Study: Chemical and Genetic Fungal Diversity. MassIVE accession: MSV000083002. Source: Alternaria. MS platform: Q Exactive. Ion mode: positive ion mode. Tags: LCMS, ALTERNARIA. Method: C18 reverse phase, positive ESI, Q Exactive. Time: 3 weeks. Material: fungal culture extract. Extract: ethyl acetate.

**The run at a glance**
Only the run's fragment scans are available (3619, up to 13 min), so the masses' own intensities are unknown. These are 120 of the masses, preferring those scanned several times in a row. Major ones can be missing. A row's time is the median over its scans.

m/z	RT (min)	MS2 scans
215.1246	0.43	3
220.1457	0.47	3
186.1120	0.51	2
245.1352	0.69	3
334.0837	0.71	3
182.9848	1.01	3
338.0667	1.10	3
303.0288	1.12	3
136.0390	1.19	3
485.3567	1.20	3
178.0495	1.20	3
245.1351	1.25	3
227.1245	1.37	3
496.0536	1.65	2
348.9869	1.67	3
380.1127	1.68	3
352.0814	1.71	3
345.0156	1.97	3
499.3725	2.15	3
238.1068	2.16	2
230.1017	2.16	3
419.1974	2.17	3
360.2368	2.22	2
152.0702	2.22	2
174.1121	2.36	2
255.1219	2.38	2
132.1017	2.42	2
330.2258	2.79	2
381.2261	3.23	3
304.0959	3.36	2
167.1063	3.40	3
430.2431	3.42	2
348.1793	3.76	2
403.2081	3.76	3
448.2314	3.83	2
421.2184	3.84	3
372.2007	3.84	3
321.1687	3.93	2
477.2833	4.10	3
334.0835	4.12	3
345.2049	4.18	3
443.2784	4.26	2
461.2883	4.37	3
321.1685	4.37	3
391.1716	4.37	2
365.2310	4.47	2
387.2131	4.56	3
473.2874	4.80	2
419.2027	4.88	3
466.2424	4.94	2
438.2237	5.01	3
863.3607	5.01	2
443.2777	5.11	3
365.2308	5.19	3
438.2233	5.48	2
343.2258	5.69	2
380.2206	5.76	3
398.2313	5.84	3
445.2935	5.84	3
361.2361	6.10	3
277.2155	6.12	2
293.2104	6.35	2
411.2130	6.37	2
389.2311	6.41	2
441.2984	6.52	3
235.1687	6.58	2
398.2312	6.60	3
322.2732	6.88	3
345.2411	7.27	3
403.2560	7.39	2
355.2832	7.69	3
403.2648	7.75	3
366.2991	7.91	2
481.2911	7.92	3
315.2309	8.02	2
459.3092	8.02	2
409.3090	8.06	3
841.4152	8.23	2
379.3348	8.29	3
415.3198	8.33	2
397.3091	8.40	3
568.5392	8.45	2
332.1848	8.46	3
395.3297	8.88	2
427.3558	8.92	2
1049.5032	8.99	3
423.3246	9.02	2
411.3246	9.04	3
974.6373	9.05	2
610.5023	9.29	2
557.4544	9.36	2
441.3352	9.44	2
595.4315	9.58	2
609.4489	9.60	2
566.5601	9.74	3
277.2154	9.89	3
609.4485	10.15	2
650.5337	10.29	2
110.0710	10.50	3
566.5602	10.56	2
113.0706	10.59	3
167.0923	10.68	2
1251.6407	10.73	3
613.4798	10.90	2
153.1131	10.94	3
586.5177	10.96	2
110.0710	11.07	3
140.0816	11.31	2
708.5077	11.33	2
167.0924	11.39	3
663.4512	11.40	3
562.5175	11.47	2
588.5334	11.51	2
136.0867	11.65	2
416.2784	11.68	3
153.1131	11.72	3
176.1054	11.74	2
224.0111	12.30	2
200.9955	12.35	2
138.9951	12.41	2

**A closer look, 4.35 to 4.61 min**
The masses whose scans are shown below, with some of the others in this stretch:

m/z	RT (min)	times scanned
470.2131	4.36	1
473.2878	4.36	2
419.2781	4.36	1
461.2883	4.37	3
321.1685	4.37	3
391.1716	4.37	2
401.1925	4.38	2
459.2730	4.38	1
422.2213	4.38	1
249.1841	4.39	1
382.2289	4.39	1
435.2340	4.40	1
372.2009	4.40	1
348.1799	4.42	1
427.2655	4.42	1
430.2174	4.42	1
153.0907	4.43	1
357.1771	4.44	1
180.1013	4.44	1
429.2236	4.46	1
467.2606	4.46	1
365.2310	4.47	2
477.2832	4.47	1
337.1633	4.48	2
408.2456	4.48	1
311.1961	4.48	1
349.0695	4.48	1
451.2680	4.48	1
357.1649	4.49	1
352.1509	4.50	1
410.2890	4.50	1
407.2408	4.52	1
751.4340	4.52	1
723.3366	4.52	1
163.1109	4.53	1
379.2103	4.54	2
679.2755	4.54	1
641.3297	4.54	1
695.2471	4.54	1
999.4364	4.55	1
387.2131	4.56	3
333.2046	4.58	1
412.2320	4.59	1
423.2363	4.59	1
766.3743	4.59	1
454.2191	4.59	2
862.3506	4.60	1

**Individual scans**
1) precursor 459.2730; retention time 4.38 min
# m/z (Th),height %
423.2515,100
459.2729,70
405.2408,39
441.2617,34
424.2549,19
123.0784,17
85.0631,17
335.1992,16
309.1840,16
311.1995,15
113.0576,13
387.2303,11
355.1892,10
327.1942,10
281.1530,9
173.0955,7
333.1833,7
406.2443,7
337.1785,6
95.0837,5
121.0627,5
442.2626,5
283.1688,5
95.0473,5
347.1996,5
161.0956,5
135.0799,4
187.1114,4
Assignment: Ion C27H39O6+, likely [M+H]+ of C27H38O6; structure open. Class: Steroids and steroid derivatives.
Annotated peaks:
- 135.0799: C9H11O+
- 161.0956: C11H13O+
- 173.0955: C12H13O+
- 187.1114: C13H15O+
- 281.1530: C19H21O2+
- 283.1688: C19H23O2+
- 309.1840: C21H25O2+
- 311.1995: C21H27O2+
- 327.1942: C21H27O3+
- 347.1996: C24H27O2+
- 355.1892: C22H27O4+
- 387.2303: C27H31O2+
- 405.2408: C27H33O3+
- 423.2515: C27H35O4+
- 441.2617: C27H37O5+
- 459.2729: C27H39O6+ precursor

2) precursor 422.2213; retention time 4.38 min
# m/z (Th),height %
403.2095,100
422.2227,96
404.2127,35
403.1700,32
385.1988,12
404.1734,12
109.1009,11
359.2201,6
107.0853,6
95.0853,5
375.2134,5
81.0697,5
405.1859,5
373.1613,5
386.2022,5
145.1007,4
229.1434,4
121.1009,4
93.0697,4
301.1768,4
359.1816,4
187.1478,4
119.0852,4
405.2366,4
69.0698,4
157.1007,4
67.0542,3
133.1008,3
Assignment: Ion C21H34NaO7+, likely [M+Na]+ of C21H34O7; structure open. What was isolated is the M+1 isotope of that ion.

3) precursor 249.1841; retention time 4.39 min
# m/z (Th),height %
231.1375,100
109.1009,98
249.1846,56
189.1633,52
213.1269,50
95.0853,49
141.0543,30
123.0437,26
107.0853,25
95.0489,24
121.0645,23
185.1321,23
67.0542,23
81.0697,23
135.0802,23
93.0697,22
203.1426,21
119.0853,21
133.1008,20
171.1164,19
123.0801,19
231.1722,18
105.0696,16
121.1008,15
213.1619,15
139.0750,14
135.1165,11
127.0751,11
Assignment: Composition C16H25O2+; not identified further.
Annotated peaks:
- 67.0542: C5H7+
- 81.0697: C6H9+
- 93.0697: C7H9+
- 95.0489: C6H7O+
- 95.0853: C7H11+
- 105.0696: C8H9+
- 107.0853: C8H11+
- 109.1009: C8H13+
- 119.0853: C9H11+
- 121.0645: C8H9O+
- 123.0437: C7H7O2+
- 123.0801: C8H11O+
- 127.0751: C7H11O2+
- 133.1008: C10H13+
- 135.0802: C9H11O+
- 135.1165: C10H15+
- 139.0750: C8H11O2+
- 171.1164: C13H15+
- 185.1321: C14H17+
- 189.1633: C14H21+
- 203.1426: C14H19O+
- 249.1846: C16H25O2+ precursor

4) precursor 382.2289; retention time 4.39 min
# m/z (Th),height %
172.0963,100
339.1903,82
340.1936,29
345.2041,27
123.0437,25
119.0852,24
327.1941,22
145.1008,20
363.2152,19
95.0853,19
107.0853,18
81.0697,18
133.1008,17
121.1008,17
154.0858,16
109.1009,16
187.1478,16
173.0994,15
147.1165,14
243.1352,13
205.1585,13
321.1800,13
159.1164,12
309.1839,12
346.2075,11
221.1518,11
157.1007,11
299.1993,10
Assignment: Best ion formula, uncertain: C21H33O6+. What was isolated is the M+1 isotope of that ion.

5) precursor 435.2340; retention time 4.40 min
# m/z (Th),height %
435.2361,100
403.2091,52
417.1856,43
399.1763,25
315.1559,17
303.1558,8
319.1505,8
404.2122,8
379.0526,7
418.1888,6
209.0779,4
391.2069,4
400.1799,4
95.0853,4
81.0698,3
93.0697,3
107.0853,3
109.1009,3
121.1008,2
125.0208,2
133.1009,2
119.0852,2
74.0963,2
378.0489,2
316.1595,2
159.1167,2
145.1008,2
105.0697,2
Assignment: Ion C22H36NaO7+, likely [M+Na]+ of C22H36O7; structure open.

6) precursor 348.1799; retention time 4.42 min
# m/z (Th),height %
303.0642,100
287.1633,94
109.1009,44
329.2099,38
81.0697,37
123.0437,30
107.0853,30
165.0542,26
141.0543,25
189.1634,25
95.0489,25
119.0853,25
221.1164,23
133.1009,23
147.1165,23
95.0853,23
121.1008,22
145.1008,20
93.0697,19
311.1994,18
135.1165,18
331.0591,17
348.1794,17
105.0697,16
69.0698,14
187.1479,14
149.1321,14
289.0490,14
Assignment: Ion C19H26NO5+, likely [M+H]+ of C19H25NO5; structure open.
Annotated peaks:
- 69.0698: C5H9+
- 81.0697: C6H9+
- 93.0697: C7H9+
- 95.0489: C6H7O+
- 95.0853: C7H11+
- 105.0697: C8H9+
- 107.0853: C8H11+
- 109.1009: C8H13+
- 119.0853: C9H11+
- 123.0437: C7H7O2+
- 133.1009: C10H13+
- 135.1165: C10H15+
- 141.0543: C7H9O3+
- 145.1008: C11H13+
- 147.1165: C11H15+
- 149.1321: C11H17+
- 165.0542: C9H9O3+
- 187.1479: C14H19+
- 189.1634: C14H21+
- 221.1164: C13H17O3+
- 287.1633: C18H23O3+
- 348.1794: C19H26NO5+ precursor
Candidates for C19H25NO5 [M+H]+, with the chance of each:
- CC1C=CC2CCCCC2C1c1cc(ONCCO)c(C=O)c(=O)o1 5%
- Nigrosporapyrone B, CC1C=CC2C(O)CCCC2C1c1cc(NCCO)c(C=O)c(=O)o1 4%
- Nigrosporapyrone C, CC1C=CC2CC(O)CCC2C1c1cc(NCCO)c(C=O)c(=O)o1 3%
- other 88%

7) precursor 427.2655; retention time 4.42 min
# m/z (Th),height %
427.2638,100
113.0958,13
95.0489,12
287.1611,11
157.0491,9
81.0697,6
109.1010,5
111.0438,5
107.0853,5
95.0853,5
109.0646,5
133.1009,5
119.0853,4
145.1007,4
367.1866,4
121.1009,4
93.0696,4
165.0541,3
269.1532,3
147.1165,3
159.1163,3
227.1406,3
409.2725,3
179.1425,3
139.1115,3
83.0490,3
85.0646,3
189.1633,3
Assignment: Fragments with one fitting formula: 159.1163 C12H15+, 157.0491 C7H9O4+, 147.1165 C11H15+, 145.1007 C11H13+, 139.1115 C9H15O+, 133.1009 C10H13+, 119.0853 C9H11+, 113.0958 C7H13O+, 111.0438 C6H7O2+, 109.1010 C8H13+, 109.0646 C7H9O+, 107.0853 C8H11+, 95.0853 C7H11+, 95.0489 C6H7O+, 93.0696 C7H9+, 85.0646 C5H9O+, 83.0490 C5H7O+, 81.0697 C6H9+. Formula candidates: C21H40NaO7+, score 0.16.

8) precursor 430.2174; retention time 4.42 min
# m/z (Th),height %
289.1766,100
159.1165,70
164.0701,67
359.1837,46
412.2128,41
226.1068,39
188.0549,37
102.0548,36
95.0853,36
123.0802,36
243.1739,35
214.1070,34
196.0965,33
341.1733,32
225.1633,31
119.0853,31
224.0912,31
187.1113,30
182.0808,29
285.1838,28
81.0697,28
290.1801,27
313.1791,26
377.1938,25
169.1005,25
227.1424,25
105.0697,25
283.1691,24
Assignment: Fragments with one fitting formula: 169.1005 C13H13+, 159.1165 C12H15+, 123.0802 C8H11O+, 119.0853 C9H11+, 105.0697 C8H9+, 102.0548 C4H8NO2+, 95.0853 C7H11+, 81.0697 C6H9+.

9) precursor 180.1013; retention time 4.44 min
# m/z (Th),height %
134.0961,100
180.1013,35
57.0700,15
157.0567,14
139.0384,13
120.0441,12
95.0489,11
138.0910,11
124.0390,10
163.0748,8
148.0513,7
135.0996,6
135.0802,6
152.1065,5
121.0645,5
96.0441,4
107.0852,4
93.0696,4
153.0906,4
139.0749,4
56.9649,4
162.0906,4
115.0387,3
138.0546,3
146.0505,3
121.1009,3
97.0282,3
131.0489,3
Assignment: Tentatively N-Methylphenylalanine, CNC(Cc1ccccc1)C(=O)O (C10H13NO2, [M+H]+). Class: Carboxylic acids and derivatives.
Annotated peaks:
- 57.0700: C4H9+
- 95.0489: C6H7O+
- 96.0441: C5H6NO+
- 120.0441: C7H6NO+
- 121.0645: C8H9O+
- 124.0390: C6H6NO2+
- 134.0961: C9H12N+
- 135.0802: C9H11O+
- 138.0910: C8H12NO+
- 152.1065: C9H14NO+
- 163.0748: C10H11O2+
- 180.1013: C10H14NO2+ precursor
Candidates for C10H13NO2 [M+H]+, with the chance of each:
- N-Methylphenylalanine, CNC(Cc1ccccc1)C(=O)O 61%
- other 39%

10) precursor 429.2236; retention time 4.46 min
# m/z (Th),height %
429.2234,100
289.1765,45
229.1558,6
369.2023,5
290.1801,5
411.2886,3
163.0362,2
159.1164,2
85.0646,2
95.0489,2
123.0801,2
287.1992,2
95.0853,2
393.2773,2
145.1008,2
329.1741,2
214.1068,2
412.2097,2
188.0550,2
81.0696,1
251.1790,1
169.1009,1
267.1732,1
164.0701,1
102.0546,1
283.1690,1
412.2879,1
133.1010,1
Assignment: Ion C23H34NaO6+, likely [M+Na]+ of C23H34O6; structure open.
Annotated peaks:
- 85.0646: C5H9O+
- 95.0489: C6H7O+
- 95.0853: C7H11+
- 123.0801: C8H11O+
- 159.1164: C12H15+
- 163.0362: C7H8NaO3+
- 229.1558: C14H22NaO+
- 287.1992: C19H27O2+
- 289.1765: C16H26NaO3+
- 369.2023: C21H30NaO4+
- 429.2234: C23H34NaO6+ precursor

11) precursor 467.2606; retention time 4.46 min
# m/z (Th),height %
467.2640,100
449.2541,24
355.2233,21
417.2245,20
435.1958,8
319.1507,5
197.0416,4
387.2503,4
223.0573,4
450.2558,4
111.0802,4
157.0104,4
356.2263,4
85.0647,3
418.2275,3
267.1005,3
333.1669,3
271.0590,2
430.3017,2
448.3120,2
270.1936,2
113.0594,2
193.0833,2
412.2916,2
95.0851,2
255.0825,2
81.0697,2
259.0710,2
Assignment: Fragments with one fitting formula: 113.0594 C6H9O2+, 111.0802 C7H11O+, 95.0851 C7H11+, 85.0647 C5H9O+, 81.0697 C6H9+.

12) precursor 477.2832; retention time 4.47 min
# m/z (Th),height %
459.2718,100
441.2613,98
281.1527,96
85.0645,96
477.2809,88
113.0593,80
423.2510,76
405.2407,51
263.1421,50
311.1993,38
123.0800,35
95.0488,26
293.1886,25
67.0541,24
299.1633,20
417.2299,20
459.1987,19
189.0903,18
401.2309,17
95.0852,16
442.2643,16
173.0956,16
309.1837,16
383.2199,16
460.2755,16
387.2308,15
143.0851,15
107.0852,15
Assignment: Ion C27H41O7+, likely [M+H]+ of C27H40O7; structure open.
Annotated peaks:
- 67.0541: C5H7+
- 85.0645: C5H9O+
- 95.0488: C6H7O+
- 95.0852: C7H11+
- 107.0852: C8H11+
- 113.0593: C6H9O2+
- 123.0800: C8H11O+
- 143.0851: C11H11+
- 173.0956: C12H13O+
- 189.0903: C12H13O2+
- 299.1633: C19H23O3+
- 311.1993: C21H27O2+
- 383.2199: C24H31O4+
- 387.2308: C27H31O2+
- 401.2309: C24H33O5+
- 405.2407: C27H33O3+
- 423.2510: C27H35O4+
- 441.2613: C27H37O5+
- 459.2718: C27H39O6+
- 477.2809: C27H41O7+ precursor

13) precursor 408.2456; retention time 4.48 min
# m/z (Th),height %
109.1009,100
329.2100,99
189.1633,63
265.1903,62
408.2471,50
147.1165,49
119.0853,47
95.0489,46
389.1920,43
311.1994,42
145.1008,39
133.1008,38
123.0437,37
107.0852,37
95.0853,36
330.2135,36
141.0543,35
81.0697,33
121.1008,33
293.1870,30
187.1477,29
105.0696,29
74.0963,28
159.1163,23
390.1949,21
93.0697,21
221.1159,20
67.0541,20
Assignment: Ion C23H35O6+, likely [M+H]+ of C23H34O6; structure open. What was isolated is the M+1 isotope of that ion.

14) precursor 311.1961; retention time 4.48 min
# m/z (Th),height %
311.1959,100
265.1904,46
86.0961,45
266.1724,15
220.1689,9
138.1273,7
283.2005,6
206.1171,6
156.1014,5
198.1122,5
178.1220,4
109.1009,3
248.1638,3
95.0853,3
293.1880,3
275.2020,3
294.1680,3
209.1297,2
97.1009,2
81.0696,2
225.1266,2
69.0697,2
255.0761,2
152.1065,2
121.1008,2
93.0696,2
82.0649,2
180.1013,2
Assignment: Ion C16H27N2O4+, likely [M+H]+ of C16H26N2O4; structure open. A better scan would help confirm this.
Annotated peaks:
- 69.0697: C5H9+
- 81.0696: C6H9+
- 82.0649: C5H8N+
- 86.0961: C5H12N+
- 93.0696: C7H9+
- 95.0853: C7H11+
- 97.1009: C7H13+
- 109.1009: C8H13+
- 138.1273: C9H16N+
- 152.1065: C9H14NO+
- 156.1014: C8H14NO2+
- 178.1220: C11H16NO+
- 180.1013: C10H14NO2+
- 198.1122: C10H16NO3+
- 206.1171: C12H16NO2+
- 220.1689: C14H22NO+
- 248.1638: C15H22NO2+
- 265.1904: C15H25N2O2+
- 283.2005: C15H27N2O3+
- 311.1959: C16H27N2O4+ precursor

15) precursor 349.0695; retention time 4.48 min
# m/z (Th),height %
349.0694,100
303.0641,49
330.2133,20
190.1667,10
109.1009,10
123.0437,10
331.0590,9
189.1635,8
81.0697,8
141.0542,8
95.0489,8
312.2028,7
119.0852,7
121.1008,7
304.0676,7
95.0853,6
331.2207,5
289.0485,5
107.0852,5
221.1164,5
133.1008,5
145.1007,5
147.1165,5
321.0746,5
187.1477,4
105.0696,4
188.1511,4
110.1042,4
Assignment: Ion C20H13O6+, likely [M+H]+ of C20H12O6; structure open.

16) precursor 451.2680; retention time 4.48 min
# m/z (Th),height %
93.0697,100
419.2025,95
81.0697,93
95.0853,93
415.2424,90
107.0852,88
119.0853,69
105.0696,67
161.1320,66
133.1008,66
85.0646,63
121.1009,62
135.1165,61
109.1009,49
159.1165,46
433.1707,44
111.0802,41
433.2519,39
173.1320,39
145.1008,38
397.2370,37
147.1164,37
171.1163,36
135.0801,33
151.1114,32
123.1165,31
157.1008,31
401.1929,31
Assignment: Ion C25H39O7+, likely [M+H]+ of C25H38O7; structure open.
Annotated peaks:
- 81.0697: C6H9+
- 85.0646: C5H9O+
- 93.0697: C7H9+
- 95.0853: C7H11+
- 105.0696: C8H9+
- 107.0852: C8H11+
- 109.1009: C8H13+
- 111.0802: C7H11O+
- 119.0853: C9H11+
- 123.1165: C9H15+
- 133.1008: C10H13+
- 135.0801: C9H11O+
- 135.1165: C10H15+
- 145.1008: C11H13+
- 147.1164: C11H15+
- 151.1114: C10H15O+
- 157.1008: C12H13+
- 159.1165: C12H15+
- 161.1320: C12H17+
- 171.1163: C13H15+
- 173.1320: C13H17+
- 397.2370: C25H33O4+

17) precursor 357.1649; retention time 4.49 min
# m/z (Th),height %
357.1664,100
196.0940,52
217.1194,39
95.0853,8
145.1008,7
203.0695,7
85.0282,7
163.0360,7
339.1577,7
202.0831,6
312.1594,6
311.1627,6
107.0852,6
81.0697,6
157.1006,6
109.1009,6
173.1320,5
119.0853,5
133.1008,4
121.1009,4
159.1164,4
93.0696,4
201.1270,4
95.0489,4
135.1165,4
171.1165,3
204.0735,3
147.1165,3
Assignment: Best ion formula, uncertain: C19H26NaO5+. A better scan would help confirm this.
Annotated peaks:
- 81.0697: C6H9+
- 85.0282: C4H5O2+
- 93.0696: C7H9+
- 95.0489: C6H7O+
- 95.0853: C7H11+
- 107.0852: C8H11+
- 109.1009: C8H13+
- 119.0853: C9H11+
- 133.1008: C10H13+
- 135.1165: C10H15+
- 145.1008: C11H13+
- 147.1165: C11H15+
- 157.1006: C12H13+
- 159.1164: C12H15+
- 163.0360: C7H8NaO3+
- 171.1165: C13H15+
- 173.1320: C13H17+
- 201.1270: C14H17O+
- 203.0695: C12H11O3+
- 217.1194: C12H18NaO2+
- 357.1664: C19H26NaO5+ precursor

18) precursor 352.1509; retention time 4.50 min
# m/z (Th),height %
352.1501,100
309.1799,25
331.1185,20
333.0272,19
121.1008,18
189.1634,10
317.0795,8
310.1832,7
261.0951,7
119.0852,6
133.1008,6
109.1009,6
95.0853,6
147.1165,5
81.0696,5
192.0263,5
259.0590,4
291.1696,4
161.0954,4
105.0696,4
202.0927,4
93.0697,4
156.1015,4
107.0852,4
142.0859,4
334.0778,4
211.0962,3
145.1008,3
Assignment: Best ion formula, uncertain: C19H23NNaO4+.

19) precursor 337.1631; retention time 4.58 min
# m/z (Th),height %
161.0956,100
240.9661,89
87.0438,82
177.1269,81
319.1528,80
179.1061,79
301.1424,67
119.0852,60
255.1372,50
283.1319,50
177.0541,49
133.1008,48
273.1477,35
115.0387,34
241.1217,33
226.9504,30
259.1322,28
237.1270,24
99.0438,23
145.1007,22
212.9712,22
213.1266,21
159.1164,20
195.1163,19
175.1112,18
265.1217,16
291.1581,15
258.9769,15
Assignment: Ion C18H25O6+, likely [M+H]+ of C18H24O6; structure open.
Annotated peaks:
- 87.0438: C4H7O2+
- 99.0438: C5H7O2+
- 115.0387: C5H7O3+
- 119.0852: C9H11+
- 133.1008: C10H13+
- 145.1007: C11H13+
- 159.1164: C12H15+
- 161.0956: C11H13O+
- 175.1112: C12H15O+
- 177.0541: C10H9O3+
- 177.1269: C12H17O+
- 179.1061: C11H15O2+
- 195.1163: C15H15+
- 213.1266: C15H17O+
- 237.1270: C17H17O+
- 241.1217: C16H17O2+
- 255.1372: C17H19O2+
- 259.1322: C16H19O3+
- 265.1217: C18H17O2+
- 273.1477: C17H21O3+
- 283.1319: C18H19O3+
- 291.1581: C17H23O4+
- 301.1424: C18H21O4+
- 319.1528: C18H23O5+
Candidates for C18H24O6 [M+H]+, with the chance of each:
- Dihydrotetrodecamycin, CC1OC(=O)C2=C1OC1C(O)C3(O)CCCCC3C(C)(C2=O)C1C 5%
- CC(CCC(=O)O)C1=CCC2(C)OC3=C(CC12)C(=O)C(O)CC3O (in silico) 3%
- other 92%

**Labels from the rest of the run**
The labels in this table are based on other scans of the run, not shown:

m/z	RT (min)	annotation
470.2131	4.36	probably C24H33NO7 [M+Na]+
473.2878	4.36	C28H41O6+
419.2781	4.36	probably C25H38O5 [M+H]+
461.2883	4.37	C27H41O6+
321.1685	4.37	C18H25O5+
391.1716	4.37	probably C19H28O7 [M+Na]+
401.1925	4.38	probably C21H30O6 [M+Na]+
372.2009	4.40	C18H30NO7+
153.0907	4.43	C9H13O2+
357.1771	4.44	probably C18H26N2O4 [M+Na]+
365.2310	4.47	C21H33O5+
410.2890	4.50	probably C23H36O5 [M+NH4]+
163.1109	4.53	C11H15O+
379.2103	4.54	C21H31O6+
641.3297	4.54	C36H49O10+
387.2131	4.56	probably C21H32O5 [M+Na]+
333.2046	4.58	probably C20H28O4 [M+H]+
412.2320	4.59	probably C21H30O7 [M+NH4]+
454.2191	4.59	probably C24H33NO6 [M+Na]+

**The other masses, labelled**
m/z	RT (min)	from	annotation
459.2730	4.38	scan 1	probably C27H38O6 [M+H]+
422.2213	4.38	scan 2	perhaps an isotope peak of C21H34NaO7+
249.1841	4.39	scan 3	C16H25O2+
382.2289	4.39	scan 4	perhaps an isotope peak of C21H33O6+
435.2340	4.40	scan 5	probably C22H36O7 [M+Na]+
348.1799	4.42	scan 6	probably C19H25NO5 [M+H]+
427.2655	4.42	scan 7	unknown
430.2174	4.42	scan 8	unknown
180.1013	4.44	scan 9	tentatively N-Methylphenylalanine, C10H13NO2 [M+H]+
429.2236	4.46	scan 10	probably C23H34O6 [M+Na]+
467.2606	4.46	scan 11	unknown
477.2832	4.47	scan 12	probably C27H40O7 [M+H]+
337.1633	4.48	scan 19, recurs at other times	probably C18H24O6 [M+H]+ (perhaps background, or a peak's tail)
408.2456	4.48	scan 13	perhaps an isotope peak of C23H35O6+
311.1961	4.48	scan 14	probably C16H26N2O4 [M+H]+
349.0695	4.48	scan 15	probably C20H12O6 [M+H]+
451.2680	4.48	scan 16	probably C25H38O7 [M+H]+
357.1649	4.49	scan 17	tentatively C19H26NaO5+
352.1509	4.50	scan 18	tentatively C19H23NNaO4+
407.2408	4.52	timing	probably [M+H]+ of the molecule that gives 429.2236 (C23H34O6)
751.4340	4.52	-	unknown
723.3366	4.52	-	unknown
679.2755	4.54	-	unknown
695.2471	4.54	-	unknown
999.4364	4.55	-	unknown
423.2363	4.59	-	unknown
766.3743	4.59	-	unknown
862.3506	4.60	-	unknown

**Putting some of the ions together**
- At 4.46 min, 2 masses probably come from one molecule, C23H34O6: 429.2236 [M+Na]+ and 407.2408 [M+H]+.